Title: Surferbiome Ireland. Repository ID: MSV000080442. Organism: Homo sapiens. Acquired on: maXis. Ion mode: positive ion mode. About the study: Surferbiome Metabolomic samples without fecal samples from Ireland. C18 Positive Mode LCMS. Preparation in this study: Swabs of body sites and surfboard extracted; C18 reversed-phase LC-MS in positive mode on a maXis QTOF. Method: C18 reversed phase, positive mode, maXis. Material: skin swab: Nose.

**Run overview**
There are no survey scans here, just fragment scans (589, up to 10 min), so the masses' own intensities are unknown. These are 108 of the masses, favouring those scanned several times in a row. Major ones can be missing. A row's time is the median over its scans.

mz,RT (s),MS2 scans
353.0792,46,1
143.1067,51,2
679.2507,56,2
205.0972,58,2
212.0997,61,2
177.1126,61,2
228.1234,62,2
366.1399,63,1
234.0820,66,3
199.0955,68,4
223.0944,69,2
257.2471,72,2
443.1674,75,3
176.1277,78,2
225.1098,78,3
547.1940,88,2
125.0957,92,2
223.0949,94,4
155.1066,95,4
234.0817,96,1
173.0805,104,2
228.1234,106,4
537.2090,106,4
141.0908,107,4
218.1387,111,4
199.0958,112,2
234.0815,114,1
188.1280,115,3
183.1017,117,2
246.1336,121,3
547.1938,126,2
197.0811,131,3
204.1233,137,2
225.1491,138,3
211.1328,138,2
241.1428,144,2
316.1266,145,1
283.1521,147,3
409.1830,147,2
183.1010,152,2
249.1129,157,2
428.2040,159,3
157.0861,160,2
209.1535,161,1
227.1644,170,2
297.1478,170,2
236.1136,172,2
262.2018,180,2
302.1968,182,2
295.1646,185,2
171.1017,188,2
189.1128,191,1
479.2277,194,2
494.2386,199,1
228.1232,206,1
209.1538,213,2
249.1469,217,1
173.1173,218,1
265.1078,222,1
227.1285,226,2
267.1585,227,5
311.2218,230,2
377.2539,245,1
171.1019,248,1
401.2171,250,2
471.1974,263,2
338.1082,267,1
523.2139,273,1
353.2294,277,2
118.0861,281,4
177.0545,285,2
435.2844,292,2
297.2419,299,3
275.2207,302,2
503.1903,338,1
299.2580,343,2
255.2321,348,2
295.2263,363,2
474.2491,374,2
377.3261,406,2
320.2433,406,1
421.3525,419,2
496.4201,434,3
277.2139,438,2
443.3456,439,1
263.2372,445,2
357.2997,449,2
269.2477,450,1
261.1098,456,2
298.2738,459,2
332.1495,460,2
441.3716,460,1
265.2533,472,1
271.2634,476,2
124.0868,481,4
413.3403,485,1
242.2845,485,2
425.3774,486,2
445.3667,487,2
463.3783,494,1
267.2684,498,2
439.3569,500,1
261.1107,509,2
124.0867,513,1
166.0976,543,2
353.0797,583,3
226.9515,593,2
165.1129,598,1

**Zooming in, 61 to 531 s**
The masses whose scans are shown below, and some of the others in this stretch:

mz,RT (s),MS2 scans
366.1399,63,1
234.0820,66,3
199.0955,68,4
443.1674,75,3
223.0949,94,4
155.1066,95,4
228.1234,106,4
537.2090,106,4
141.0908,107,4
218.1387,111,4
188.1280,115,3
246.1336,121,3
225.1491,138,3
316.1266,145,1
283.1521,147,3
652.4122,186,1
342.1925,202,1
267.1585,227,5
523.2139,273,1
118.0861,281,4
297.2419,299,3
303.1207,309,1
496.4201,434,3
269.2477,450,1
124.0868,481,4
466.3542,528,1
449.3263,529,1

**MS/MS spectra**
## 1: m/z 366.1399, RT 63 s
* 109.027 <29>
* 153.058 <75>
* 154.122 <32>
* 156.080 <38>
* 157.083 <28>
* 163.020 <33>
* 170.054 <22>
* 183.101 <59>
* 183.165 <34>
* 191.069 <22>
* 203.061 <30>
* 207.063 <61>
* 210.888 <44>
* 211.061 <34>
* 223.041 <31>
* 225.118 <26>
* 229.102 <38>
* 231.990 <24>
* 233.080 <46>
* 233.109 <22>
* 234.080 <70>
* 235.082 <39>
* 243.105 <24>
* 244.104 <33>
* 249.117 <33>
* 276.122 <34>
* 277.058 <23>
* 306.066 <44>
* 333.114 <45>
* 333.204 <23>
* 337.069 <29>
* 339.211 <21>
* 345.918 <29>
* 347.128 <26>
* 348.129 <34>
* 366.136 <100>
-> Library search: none. No confident formula. Mass differences fit H2O to 348.129. Low-mass fragments fit 156.080 C11H10N+.

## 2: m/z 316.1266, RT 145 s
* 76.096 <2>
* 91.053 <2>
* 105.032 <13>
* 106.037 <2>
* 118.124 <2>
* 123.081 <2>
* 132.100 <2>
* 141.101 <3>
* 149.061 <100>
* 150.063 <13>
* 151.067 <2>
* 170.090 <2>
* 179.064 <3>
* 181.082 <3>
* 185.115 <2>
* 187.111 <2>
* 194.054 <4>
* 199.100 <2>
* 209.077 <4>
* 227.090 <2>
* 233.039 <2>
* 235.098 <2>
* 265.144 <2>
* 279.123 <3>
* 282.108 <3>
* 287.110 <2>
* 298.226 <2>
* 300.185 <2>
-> Best ion formula, uncertain: C18H19O5+. What was isolated is the M+1 isotope of that ion. Estimated probability 0.75.

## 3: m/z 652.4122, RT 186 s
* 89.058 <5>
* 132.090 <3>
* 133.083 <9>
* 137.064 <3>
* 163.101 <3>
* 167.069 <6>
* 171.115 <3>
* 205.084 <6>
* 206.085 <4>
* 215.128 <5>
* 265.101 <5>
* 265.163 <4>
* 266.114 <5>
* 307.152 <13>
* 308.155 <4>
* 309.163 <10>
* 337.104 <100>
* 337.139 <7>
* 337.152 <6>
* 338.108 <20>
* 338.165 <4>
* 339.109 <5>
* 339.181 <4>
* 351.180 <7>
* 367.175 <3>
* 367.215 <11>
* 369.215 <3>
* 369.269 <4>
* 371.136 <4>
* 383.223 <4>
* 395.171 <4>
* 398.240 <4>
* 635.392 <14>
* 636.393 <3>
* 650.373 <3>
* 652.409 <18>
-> Best ion formula, uncertain: C28H62NO15+. The call may need more than this one scan.

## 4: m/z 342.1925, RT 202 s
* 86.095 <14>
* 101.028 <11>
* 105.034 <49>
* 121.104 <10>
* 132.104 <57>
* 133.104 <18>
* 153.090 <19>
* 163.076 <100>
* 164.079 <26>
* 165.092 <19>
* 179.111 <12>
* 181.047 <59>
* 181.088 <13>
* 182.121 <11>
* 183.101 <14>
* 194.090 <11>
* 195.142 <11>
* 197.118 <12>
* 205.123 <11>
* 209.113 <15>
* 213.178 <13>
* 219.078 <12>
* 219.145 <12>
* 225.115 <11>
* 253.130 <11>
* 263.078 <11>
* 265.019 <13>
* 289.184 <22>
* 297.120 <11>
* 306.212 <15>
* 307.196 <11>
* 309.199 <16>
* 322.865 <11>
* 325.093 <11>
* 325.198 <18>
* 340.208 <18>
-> Best ion formula, uncertain: C17H28NO6+. Some main peaks are unassigned, so the spectrum may be mixed.

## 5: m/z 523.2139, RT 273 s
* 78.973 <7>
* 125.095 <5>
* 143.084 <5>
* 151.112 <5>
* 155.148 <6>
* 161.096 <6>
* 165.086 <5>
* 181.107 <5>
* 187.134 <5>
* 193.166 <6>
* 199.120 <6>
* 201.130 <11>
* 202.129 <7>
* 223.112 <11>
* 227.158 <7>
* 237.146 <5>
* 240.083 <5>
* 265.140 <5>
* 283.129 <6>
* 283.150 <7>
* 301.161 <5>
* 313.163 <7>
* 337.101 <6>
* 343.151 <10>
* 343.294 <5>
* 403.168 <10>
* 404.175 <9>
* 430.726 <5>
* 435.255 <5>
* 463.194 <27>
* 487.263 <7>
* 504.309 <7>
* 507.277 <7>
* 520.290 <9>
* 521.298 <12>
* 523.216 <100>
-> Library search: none. No confident formula. Mass differences fit C2H4O2 to 463.194, C6H12O6 to 343.151.

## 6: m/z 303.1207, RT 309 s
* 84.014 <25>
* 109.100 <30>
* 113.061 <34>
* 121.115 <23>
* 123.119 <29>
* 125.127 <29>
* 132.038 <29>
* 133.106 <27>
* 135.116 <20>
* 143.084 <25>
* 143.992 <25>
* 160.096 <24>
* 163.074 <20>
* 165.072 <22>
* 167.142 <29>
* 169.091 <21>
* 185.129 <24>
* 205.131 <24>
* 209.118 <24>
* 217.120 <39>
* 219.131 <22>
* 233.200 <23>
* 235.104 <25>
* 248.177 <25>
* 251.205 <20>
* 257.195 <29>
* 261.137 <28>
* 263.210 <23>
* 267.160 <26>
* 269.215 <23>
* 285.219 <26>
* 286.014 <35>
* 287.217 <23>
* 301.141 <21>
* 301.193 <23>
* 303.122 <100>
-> Best ion formula, uncertain: C15H20NaO5+. Some main peaks are unassigned, so the spectrum may be mixed.

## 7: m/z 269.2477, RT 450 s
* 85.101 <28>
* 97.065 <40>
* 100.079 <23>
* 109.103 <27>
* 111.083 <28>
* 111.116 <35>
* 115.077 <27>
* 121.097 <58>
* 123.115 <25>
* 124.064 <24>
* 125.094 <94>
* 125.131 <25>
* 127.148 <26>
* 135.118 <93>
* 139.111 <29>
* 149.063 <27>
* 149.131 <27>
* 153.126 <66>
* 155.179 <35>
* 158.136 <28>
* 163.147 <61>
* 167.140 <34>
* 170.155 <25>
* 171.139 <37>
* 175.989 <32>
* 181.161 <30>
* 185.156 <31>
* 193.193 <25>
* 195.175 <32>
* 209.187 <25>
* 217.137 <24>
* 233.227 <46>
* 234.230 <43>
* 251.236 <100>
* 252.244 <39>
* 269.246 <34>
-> Tentatively the lipid FA 17:1 (C17H32O2, [M+H]+). Some main peaks are unassigned, so the spectrum may be mixed.

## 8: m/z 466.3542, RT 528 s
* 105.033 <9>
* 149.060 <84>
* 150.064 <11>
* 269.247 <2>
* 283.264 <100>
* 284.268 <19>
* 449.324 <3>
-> [M+NH4]+ of C27H44O5; probably 2-(2-hexadecanoyloxyethoxy)ethyl benzoate, CCCCCCCCCCCCCCCC(=O)OCCOCCOC(=O)c1ccccc1 or a near isomer. Estimated probability 0.76. Class: Benzene and substituted derivatives.
Peaks:
283.264 C18H35O2+
149.060 C9H9O2+
105.033 C7H5O+

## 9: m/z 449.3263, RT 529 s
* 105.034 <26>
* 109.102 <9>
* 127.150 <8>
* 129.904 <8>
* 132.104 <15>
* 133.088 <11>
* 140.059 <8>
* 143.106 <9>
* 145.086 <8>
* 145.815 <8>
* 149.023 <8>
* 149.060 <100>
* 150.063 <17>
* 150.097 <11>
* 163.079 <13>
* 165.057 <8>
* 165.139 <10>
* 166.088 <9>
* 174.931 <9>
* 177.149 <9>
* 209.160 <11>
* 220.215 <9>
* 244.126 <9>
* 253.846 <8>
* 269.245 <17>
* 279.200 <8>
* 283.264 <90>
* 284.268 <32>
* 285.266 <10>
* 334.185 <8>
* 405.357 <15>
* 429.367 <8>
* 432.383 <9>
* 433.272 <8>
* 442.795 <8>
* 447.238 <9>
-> Elutes with scan 8, and together they fit one molecule, C27H44O5, as [M+NH4]+ there and [M+H]+ here. The ion is then C27H45O5+.
Peaks:
283.264 C18H35O2+
177.149 C9H21O3+
149.060 C9H9O2+
149.023 C8H5O3+
145.086 C7H13O3+
143.106 C8H15O2+
109.102 C8H13+
105.034 C7H5O+

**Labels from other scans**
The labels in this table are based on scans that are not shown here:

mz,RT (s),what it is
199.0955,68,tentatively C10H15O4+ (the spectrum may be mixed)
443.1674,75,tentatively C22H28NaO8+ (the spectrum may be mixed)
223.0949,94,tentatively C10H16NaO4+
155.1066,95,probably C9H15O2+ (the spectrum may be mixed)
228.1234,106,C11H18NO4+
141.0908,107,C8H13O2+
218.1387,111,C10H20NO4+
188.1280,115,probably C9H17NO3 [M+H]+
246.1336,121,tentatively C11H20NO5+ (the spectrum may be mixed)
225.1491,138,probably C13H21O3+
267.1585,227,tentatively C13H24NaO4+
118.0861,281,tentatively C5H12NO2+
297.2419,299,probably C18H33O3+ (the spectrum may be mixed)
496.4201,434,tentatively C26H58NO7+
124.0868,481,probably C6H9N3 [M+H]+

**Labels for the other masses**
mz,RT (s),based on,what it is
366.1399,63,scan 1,no label
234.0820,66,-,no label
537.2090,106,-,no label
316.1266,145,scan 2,perhaps an isotope peak of C18H19O5+
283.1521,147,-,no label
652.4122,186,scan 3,tentatively C28H62NO15+
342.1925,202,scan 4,tentatively C17H28NO6+ (the spectrum may be mixed)
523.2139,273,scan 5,no label
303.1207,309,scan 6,tentatively C15H20NaO5+ (the spectrum may be mixed)
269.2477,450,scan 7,"tentatively FA 17:1, C17H32O2 [M+H]+ (the spectrum may be mixed)"
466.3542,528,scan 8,"likely 2-(2-hexadecanoyloxyethoxy)ethyl benzoate or an isomer, C27H44O5 [M+NH4]+, usually a lab contaminant"
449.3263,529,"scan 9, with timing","probably [M+H]+ of the molecule that gives 466.3542 (likely 2-(2-hexadecanoyloxyethoxy)ethyl benzoate or an isomer), usually a lab contaminant"

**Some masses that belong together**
- At 528 s, 2 masses probably come from one molecule, likely 2-(2-hexadecanoyloxyethoxy)ethyl benzoate or an isomer (C27H44O5), usually a lab contaminant: 466.3542 [M+NH4]+ and 449.3263 [M+H]+.